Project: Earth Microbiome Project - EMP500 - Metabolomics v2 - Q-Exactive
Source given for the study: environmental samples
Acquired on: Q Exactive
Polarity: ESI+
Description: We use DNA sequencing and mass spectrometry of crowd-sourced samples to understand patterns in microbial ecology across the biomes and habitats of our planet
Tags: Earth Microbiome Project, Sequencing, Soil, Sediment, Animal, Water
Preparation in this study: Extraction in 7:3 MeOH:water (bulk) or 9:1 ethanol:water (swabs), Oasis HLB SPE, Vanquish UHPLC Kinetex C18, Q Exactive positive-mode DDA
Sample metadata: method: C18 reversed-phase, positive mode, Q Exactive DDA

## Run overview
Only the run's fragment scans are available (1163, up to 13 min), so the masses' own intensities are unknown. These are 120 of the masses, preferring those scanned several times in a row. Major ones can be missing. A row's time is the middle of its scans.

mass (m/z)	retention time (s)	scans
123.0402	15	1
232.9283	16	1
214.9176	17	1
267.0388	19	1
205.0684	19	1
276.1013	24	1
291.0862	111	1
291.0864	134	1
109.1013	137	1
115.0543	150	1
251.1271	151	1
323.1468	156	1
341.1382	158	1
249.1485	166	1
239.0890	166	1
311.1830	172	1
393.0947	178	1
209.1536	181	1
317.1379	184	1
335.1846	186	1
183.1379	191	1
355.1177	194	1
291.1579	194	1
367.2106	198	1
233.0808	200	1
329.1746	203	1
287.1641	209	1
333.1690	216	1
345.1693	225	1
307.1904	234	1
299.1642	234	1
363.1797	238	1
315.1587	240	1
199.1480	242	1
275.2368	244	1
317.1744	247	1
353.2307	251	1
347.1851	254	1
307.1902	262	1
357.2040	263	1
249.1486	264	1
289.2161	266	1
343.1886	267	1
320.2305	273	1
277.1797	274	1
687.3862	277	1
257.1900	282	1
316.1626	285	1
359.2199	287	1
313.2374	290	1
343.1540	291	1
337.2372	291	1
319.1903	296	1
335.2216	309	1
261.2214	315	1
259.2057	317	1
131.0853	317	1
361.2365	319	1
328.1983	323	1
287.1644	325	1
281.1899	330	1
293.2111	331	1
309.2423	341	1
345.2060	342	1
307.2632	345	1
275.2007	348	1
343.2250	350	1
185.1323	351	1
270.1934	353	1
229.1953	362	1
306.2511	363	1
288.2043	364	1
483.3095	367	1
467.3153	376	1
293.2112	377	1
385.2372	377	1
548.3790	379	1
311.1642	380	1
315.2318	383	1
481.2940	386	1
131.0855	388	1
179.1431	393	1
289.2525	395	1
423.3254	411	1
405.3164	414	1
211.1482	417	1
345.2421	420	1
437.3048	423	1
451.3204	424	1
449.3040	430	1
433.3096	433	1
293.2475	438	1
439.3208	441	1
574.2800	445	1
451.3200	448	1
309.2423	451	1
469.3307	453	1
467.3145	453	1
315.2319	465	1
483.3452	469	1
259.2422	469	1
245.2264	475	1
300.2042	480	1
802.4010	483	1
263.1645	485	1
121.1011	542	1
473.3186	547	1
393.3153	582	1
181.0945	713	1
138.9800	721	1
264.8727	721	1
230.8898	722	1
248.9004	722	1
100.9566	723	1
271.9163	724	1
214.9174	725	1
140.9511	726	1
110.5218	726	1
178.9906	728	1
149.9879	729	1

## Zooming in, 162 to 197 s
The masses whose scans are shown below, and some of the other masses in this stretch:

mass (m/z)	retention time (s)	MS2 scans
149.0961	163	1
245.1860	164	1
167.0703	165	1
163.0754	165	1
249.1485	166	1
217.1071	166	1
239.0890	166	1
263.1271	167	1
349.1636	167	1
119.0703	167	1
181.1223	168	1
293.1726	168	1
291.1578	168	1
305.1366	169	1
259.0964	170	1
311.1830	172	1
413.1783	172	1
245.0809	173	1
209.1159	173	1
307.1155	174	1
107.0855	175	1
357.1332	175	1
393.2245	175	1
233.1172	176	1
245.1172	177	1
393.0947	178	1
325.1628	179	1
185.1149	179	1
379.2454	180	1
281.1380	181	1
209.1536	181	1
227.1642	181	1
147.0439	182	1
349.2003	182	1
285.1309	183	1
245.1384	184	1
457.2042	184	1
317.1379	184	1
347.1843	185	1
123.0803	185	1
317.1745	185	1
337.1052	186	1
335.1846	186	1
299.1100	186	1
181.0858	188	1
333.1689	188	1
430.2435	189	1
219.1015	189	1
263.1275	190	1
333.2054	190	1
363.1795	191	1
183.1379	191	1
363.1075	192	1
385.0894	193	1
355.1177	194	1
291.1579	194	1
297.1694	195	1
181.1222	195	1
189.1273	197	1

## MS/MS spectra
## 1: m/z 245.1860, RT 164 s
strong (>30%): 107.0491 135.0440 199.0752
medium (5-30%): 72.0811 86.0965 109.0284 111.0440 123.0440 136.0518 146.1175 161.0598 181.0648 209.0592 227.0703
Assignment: Ion formula C12H25N2O3+; adduct and structure open. A better scan would help confirm this.

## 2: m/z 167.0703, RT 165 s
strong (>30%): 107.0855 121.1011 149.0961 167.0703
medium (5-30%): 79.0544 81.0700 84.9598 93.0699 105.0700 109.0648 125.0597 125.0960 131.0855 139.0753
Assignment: Ion C9H11O3+, likely [M+H]+ of C9H10O3; structure open.
Assigned peaks: 79.0544 C6H7+ | 81.0700 C6H9+ | 93.0699 C7H9+ | 105.0700 C8H9+ | 109.0648 C7H9O+ | 125.0597 C7H9O2+ | 139.0753 C8H11O2+ | 167.0703 precursor

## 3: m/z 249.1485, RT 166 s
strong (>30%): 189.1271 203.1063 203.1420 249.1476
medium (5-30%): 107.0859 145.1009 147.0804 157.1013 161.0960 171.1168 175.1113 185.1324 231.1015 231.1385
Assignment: Ion C15H21O3+, likely [M+H]+ of C15H20O3; structure open. Class: Prenol lipids.
Assigned peaks: 107.0859 C8H11+ | 147.0804 C10H11O+ | 161.0960 C11H13O+ | 175.1113 C12H15O+ | 185.1324 C14H17+ | 189.1271 C13H17O+ | 203.1063 C13H15O2+ | 231.1385 C15H19O2+ | 249.1476 precursor

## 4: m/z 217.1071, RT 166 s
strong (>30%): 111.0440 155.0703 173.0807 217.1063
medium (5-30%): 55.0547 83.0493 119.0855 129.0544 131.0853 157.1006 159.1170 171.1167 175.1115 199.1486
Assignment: Ion C10H17O5+, likely [M+H]+ of C10H16O5; structure open.
Assigned peaks: 55.0547 C4H7+ | 83.0493 C5H7O+ | 111.0440 C6H7O2+ | 119.0855 C9H11+ | 129.0544 C6H9O3+ | 155.0703 C8H11O3+ | 173.0807 C8H13O4+ | 217.1063 precursor

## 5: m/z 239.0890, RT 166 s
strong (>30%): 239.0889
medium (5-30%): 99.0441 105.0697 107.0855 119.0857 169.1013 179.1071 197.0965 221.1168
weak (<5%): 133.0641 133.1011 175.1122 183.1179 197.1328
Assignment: Elutes with scan 4, and the two masses fit one molecule, C10H16O5, as [M+H]+ there and [M+Na]+ here. So this ion is probably C10H16NaO5+.

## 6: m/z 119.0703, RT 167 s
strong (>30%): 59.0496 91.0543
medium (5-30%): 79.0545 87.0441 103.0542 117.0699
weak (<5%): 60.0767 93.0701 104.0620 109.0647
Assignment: Ion C5H11O3+, likely [M+H]+ of C5H10O3; structure open.

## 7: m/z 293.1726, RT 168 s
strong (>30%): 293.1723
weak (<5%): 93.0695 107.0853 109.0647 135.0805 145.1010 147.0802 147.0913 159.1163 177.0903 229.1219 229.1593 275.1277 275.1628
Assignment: Ion formula probably C15H26NaO4+. The call may need more than this one scan.
Assigned peaks: 93.0695 C7H9+ | 107.0853 C8H11+ | 109.0647 C7H9O+ | 135.0805 C9H11O+ | 147.0802 C10H11O+ | 293.1723 precursor

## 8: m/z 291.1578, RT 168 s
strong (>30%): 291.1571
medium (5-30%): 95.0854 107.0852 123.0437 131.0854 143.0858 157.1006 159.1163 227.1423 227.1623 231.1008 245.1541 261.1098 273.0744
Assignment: Neutral losses: CH2O2 + H2O to 227.1423. By mass alone: 143.0858 C11H11+, 123.0437 C7H7O2+, 107.0852 C8H11+, 95.0854 C7H11+. No confident formula. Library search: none.

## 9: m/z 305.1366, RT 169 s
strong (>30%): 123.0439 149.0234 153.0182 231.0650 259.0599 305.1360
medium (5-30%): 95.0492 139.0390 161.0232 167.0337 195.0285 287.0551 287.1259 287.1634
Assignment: Neutral losses: H2O to 287.1259. By mass alone: 139.0390 C7H7O3+, 123.0439 C7H7O2+, 95.0492 C6H7O+. No confident formula. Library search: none.

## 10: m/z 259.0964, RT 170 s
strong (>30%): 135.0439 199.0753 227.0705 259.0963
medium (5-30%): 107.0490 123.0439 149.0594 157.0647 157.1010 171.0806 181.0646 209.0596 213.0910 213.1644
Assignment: Ion C15H15O4+, likely [M+H]+ of C15H14O4; structure open.
Assigned peaks: 107.0490 C7H7O+ | 123.0439 C7H7O2+ | 135.0439 C8H7O2+ | 149.0594 C9H9O2+ | 157.0647 C11H9O+ | 171.0806 C12H11O+ | 181.0646 C13H9O+ | 199.0753 C13H11O2+ | 209.0596 C14H9O2+ | 213.0910 C14H13O2+ | 227.0705 C14H11O3+ | 259.0963 precursor
Structure candidates for C15H14O4 [M+H]+, most likely first: Rhapontigenin, COc1ccc(C=Cc2cc(O)cc(O)c2)cc1O, p=0.18 | Isorhapontigenin, COc1cc(C=Cc2cc(O)cc(O)c2)ccc1O, p=0.11 | something else, p=0.71

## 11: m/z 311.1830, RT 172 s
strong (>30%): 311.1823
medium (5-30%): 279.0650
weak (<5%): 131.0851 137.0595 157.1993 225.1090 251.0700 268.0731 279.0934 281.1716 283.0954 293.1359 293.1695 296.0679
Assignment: Neutral losses: CH2O to 281.1716. No confident formula. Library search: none.

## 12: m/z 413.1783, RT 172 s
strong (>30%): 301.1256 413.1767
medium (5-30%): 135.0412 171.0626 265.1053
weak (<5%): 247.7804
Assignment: Ion formula probably C18H30NaO9+.
Assigned peaks: 135.0412 C6H8NaO2+ | 171.0626 C6H12NaO4+ | 265.1053 C12H18NaO5+ | 301.1256 C12H22NaO7+ | 413.1767 precursor

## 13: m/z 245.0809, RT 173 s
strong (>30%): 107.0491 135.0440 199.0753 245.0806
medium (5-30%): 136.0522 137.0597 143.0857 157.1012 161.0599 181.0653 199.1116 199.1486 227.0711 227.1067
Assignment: Ion formula probably C14H13O4+. The call may need more than this one scan.
Assigned peaks: 107.0491 C7H7O+ | 135.0440 C8H7O2+ | 136.0522 C8H8O2+• | 137.0597 C8H9O2+ | 143.0857 C11H11+ | 161.0599 C10H9O2+ | 181.0653 C13H9O+ | 199.0753 C13H11O2+ | 227.0711 C14H11O3+ | 245.0806 precursor
Structure candidates for C14H12O4 [M+H]+, most likely first: piceatannol, Oc1cc(O)cc(C=Cc2ccc(O)c(O)c2)c1, p=0.21 | something else, p=0.79

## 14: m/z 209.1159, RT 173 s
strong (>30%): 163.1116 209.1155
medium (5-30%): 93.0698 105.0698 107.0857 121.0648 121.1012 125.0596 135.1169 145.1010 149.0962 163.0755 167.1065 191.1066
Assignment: Neutral losses: C2H2O to 167.1065. By mass alone: 163.1116 C11H15O+, 149.0962 C10H13O+, 125.0596 C7H9O2+, 121.0648 C8H9O+, 107.0857 C8H11+, 105.0698 C8H9+, 93.0698 C7H9+. No confident formula. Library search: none.

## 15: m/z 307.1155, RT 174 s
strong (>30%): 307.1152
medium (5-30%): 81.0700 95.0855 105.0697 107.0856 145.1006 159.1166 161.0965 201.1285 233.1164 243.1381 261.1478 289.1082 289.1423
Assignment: Ion formula probably C14H20NaO6+. A better scan would help confirm this.
Assigned peaks: 81.0700 C6H9+ | 95.0855 C7H11+ | 105.0697 C8H9+ | 107.0856 C8H11+ | 161.0965 C11H13O+ | 233.1164 C14H17O3+ | 307.1152 precursor

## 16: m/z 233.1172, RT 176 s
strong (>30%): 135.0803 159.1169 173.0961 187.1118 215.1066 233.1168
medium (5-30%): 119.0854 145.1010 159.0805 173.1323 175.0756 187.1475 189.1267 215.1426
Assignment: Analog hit: Psilostachyin B | C=C1C(=O)OC2C1CCC(C)=C1CCC(=O)OC12C | [M+H-H2O]+ | delta -12.0000 | -C. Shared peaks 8, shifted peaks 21. That gives C14H17O3+. The scaffold is a hypothesis.
Assigned peaks: 119.0854 C9H11+ | 135.0803 C9H11O+ | 159.0805 C11H11O+ | 173.0961 C12H13O+ | 175.0756 C11H11O2+ | 187.1118 C13H15O+ | 189.1267 C13H17O+ | 215.1066 C14H15O2+ | 233.1168 precursor

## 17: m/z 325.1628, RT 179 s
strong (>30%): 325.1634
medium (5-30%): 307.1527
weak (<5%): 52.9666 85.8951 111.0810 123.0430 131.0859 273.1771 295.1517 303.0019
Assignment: Ion formula probably C15H26NaO6+. A better scan would help confirm this.

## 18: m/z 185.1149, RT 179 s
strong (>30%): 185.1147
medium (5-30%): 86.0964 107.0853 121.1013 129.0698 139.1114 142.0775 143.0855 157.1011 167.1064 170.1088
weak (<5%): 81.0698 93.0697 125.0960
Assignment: No confident formula. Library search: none.

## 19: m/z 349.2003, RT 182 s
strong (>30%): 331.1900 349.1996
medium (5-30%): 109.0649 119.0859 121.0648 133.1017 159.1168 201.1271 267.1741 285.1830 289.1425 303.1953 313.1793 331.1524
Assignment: Ion formula probably C20H29O5+.
Assigned peaks: 109.0649 C7H9O+ | 119.0859 C9H11+ | 121.0648 C8H9O+ | 201.1271 C14H17O+ | 267.1741 C19H23O+ | 289.1425 C17H21O4+ | 303.1953 C19H27O3+ | 313.1793 C20H25O3+ | 331.1900 C20H27O4+ | 349.1996 precursor

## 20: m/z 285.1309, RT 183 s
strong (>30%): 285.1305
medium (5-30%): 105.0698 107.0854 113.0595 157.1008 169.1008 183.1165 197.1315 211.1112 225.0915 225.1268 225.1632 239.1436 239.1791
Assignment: By mass alone: 169.1008 C13H13+, 113.0595 C6H9O2+, 107.0854 C8H11+, 105.0698 C8H9+. No confident formula. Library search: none.

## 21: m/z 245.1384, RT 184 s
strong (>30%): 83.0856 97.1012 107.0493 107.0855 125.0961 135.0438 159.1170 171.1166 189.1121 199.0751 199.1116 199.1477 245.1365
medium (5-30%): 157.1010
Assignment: Ion formula probably C12H21O5+.
Assigned peaks: 83.0856 C6H11+ | 97.1012 C7H13+ | 107.0493 C7H7O+ | 107.0855 C8H11+ | 125.0961 C8H13O+ | 189.1121 C9H17O4+ | 245.1365 precursor

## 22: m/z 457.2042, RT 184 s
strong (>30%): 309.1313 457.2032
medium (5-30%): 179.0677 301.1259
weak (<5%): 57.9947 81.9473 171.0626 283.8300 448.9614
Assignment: Ranked ion formulas (unconfirmed): C20H34NaO10+ 0.51. If right, neutral C20H34O10, [M+Na]+. Assuming C20H34NaO10+: peaks explained: 309.1313 C14H22NaO6+, 301.1259 C12H22NaO7+, 179.0677 C8H12NaO3+, 171.0626 C6H12NaO4+. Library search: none.

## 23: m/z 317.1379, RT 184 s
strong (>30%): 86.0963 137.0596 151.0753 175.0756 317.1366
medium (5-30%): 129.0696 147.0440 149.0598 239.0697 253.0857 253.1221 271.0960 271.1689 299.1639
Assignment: Neutral losses: C2H6O to 271.0960, CH2O2 + H2O to 253.1221. By mass alone: 151.0753 C9H11O2+, 137.0596 C8H9O2+, 129.0696 C10H9+, 86.0963 C5H12N+. Often a marker: 86.0963 (leucine or isoleucine immonium); isomers are possible. No confident formula. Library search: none.

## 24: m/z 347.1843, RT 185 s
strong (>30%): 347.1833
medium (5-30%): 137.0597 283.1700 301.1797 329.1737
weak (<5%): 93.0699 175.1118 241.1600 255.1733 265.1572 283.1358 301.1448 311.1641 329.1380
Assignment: Neutral losses: H2O to 329.1737, 2 H2O to 311.1641, CH2O2 to 301.1797. Ranked ion formulas (unconfirmed): C20H27O5+ 0.86. Assuming C20H27O5+: fragment formulas: 329.1737 C20H25O4+, 311.1641 C20H23O3+, 301.1797 C19H25O3+, 283.1700 C19H23O2+, 175.1118 C12H15O+, 137.0597 C8H9O2+, 93.0699 C7H9+. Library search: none.

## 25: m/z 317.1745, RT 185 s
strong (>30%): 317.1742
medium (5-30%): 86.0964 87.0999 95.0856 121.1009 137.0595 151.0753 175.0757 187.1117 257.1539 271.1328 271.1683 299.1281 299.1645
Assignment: Neutral losses: H2O to 299.1645, CH2O2 to 271.1683, C2H6O to 271.1328, C2H4O2 to 257.1539. By mass alone: 151.0753 C9H11O2+, 95.0856 C7H11+, 86.0964 C5H12N+. Often a marker: 86.0964 (leucine or isoleucine immonium); isomers are possible. No confident formula. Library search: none.

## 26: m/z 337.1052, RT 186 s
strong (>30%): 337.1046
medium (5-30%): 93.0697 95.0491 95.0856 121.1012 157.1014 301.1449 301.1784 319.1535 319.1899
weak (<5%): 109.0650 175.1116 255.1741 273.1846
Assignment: Ion formula probably C18H18NaO5+. The call may need more than this one scan.
Assigned peaks: 93.0697 C7H9+ | 95.0491 C6H7O+ | 95.0856 C7H11+ | 109.0650 C7H9O+ | 175.1116 C12H15O+ | 337.1046 precursor

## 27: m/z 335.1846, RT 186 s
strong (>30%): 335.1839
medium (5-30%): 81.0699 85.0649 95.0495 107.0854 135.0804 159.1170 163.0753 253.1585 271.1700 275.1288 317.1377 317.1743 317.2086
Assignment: Ion formula probably C19H27O5+.
Assigned peaks: 81.0699 C6H9+ | 85.0649 C5H9O+ | 95.0495 C6H7O+ | 107.0854 C8H11+ | 135.0804 C9H11O+ | 163.0753 C10H11O2+ | 253.1585 C18H21O+ | 271.1700 C18H23O2+ | 317.1743 C19H25O4+ | 335.1839 precursor

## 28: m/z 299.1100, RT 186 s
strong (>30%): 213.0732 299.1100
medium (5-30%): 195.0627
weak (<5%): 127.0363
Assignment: [M+Na]+ of C12H20O7, probably 3R-[3R-(3R-Hydroxybutyryloxy)-butyryloxy)buteric acid, CC(O)CC(=O)OC(C)CC(=O)OC(C)CC(=O)O.
Assigned peaks: 127.0363 C4H8NaO3+ | 195.0627 C8H12NaO4+ | 213.0732 C8H14NaO5+ | 299.1100 precursor
Structure candidates for C12H20O7 [M+Na]+, most likely first: 3R-[3R-(3R-Hydroxybutyryloxy)-butyryloxy)buteric acid, CC(O)CC(=O)OC(C)CC(=O)OC(C)CC(=O)O, p=0.71 | something else, p=0.29

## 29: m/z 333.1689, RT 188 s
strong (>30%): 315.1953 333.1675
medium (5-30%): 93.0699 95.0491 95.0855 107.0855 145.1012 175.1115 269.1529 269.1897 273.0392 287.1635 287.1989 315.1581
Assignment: Neutral losses: H2O to 315.1581, CH2O2 to 287.1635, CH2O2 + H2O to 269.1529. By mass alone: 107.0855 C8H11+, 95.0855 C7H11+, 95.0491 C6H7O+, 93.0699 C7H9+. No confident formula. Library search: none.

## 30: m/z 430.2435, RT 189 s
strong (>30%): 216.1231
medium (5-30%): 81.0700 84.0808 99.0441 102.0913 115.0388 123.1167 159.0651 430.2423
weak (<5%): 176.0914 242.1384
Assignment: [M+H]+ of C21H35NO8, probably COC(=O)CCC(=O)OCCN1C(C)(C)CC(OC(=O)CCC(=O)OC)CC1(C)C. Class: Carboxylic acids and derivatives.
Assigned peaks: 81.0700 C6H9+ | 84.0808 C5H10N+ tetrahydropyridinium (piperidine type) | 99.0441 C5H7O2+ | 102.0913 C5H12NO+ | 115.0388 C5H7O3+ (piece *C(=O)CCC(=O)OC) | 123.1167 C9H15+ | 159.0651 C7H11O4+ (piece *CCOC(=O)CCC(=O)OC) | 176.0914 C7H14NO4+ | 216.1231 C10H18NO4+ | 430.2423 precursor
Structure candidates for C21H35NO8 [M+H]+, most likely first: COC(=O)CCC(=O)OCCN1C(C)(C)CC(OC(=O)CCC(=O)OC)CC1(C)C, p=0.78 | something else, p=0.22

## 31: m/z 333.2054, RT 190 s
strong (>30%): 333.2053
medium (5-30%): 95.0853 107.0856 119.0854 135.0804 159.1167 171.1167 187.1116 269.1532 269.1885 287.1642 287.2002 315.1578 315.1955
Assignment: Ion formula probably C20H29O4+.
Assigned peaks: 95.0853 C7H11+ | 107.0856 C8H11+ | 119.0854 C9H11+ | 135.0804 C9H11O+ | 187.1116 C13H15O+ | 269.1532 C18H21O2+ | 287.1642 C18H23O3+ | 287.2002 C19H27O2+ | 315.1955 C20H27O3+ | 333.2053 precursor

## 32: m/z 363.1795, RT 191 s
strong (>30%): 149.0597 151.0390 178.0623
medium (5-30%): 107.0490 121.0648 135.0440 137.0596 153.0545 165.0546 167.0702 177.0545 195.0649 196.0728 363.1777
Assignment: Ranked ion formulas (unconfirmed): C20H27O6+ 0.88. If right, neutral C20H26O6, [M+H]+. Assuming C20H27O6+: peaks explained: 195.0649 C10H11O4+, 177.0545 C10H9O3+, 167.0702 C9H11O3+, 165.0546 C9H9O3+, 153.0545 C8H9O3+, 151.0390 C8H7O3+, 149.0597 C9H9O2+, 137.0596 C8H9O2+, 135.0440 C8H7O2+, 121.0648 C8H9O+, 107.0490 C7H7O+. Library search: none. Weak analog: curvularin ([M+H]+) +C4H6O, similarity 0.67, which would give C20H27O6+.

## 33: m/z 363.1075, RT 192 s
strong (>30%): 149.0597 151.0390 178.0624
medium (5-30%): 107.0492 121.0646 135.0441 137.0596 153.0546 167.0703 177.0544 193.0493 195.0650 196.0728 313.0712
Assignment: Ion C18H19O8+, likely [M+H]+ of C18H18O8; structure open.
Assigned peaks: 107.0492 C7H7O+ | 121.0646 C8H9O+ | 135.0441 C8H7O2+ | 137.0596 C8H9O2+ | 149.0597 C9H9O2+ | 151.0390 C8H7O3+ | 153.0546 C8H9O3+ | 167.0703 C9H11O3+ | 177.0544 C10H9O3+ | 178.0624 C10H10O3+• | 193.0493 C10H9O4+ | 195.0650 C10H11O4+ | 196.0728 C10H12O4+• | 313.0712 C17H13O6+
Structure candidates for C18H18O8 [M+H]+, most likely first: COc1cc(C(=O)C(CO)Oc2ccc(C(=O)O)cc2OC)ccc1O (in silico), p=0.18 | something else, p=0.82

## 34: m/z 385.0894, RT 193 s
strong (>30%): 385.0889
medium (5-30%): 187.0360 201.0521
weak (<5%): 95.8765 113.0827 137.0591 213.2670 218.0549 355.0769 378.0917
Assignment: Elutes with scan 33, and the two masses fit one molecule, C18H18O8, as [M+H]+ there and [M+Na]+ here. The ion is then C18H18NaO8+.
Assigned peaks: 137.0591 C8H9O2+ | 187.0360 C9H8NaO3+ | 201.0521 C10H10NaO3+ | 218.0549 C10H11NaO4+• | 385.0889 precursor

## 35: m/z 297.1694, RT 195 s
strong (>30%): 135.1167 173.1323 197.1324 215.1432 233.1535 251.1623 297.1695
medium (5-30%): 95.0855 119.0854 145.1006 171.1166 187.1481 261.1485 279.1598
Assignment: Ion C16H25O5+, likely [M+H]+ of C16H24O5; structure open.
Assigned peaks: 95.0855 C7H11+ | 119.0854 C9H11+ | 187.1481 C14H19+ | 197.1324 C15H17+ | 215.1432 C15H19O+ | 233.1535 C15H21O2+ | 261.1485 C16H21O3+ | 279.1598 C16H23O4+ | 297.1695 precursor

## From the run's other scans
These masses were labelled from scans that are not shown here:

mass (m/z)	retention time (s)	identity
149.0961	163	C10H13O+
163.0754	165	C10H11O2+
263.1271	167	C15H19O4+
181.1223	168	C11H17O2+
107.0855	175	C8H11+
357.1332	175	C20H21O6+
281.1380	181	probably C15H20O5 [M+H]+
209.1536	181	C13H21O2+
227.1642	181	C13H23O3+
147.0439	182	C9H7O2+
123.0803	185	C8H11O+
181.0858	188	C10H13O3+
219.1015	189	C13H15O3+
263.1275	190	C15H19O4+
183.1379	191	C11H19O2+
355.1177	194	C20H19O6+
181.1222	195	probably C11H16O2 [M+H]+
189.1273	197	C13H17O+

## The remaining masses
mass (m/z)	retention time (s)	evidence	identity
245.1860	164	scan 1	probably C12H25N2O3+
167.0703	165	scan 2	probably C9H10O3 [M+H]+
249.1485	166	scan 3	probably C15H20O3 [M+H]+
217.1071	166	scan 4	probably C10H16O5 [M+H]+
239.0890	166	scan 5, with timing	probably [M+Na]+ of the molecule that gives 217.1071 (C10H16O5)
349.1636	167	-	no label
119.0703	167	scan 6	probably C5H10O3 [M+H]+
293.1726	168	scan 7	tentatively C15H26NaO4+
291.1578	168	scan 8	no label
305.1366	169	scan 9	no label
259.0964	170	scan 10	probably C15H14O4 [M+H]+
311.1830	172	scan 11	no label
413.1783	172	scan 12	tentatively C18H30NaO9+
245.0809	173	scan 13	tentatively C14H13O4+
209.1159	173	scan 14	no label
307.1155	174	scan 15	tentatively C14H20NaO6+
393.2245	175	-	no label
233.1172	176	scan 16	C14H17O3+
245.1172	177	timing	probably [M+H-2H2O]+ of the molecule that gives 281.1380 (C15H20O5)
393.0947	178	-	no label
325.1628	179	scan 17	tentatively C15H26NaO6+
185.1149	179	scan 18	no label
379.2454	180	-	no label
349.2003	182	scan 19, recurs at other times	tentatively C20H29O5+ (perhaps background, or a peak's tail)
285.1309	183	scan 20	no label
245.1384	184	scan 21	tentatively C12H21O5+
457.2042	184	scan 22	no label
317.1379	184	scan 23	no label
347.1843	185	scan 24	no label
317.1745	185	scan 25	no label
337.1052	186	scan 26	tentatively C18H18NaO5+
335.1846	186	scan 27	tentatively C19H27O5+
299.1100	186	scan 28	likely 3R-[3R-(3R-Hydroxybutyryloxy)-butyryloxy)buteric acid, C12H20O7 [M+Na]+
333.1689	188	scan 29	no label
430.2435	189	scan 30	likely COC(=O)CCC(=O)OCCN1C(C)(C)CC(OC(=O)CCC(=O)OC)CC1(C)C, C21H35NO8 [M+H]+, usually a lab contaminant
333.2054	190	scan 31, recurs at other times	tentatively C20H29O4+ (perhaps background, or a peak's tail)
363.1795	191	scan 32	no label
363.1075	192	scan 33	probably C18H18O8 [M+H]+
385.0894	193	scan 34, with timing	probably [M+Na]+ of the molecule that gives 363.1075 (C18H18O8)
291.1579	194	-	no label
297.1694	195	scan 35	probably C16H24O5 [M+H]+

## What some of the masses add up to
- At 166 s, 2 masses probably come from one molecule, C10H16O5: 217.1071 [M+H]+ and 239.0890 [M+Na]+.
- At 181 s, 2 masses probably come from one molecule, C15H20O5: 281.1380 [M+H]+ and 245.1172 [M+H-2H2O]+.
- At 192 s, 2 masses probably come from one molecule, C18H18O8: 363.1075 [M+H]+ and 385.0894 [M+Na]+.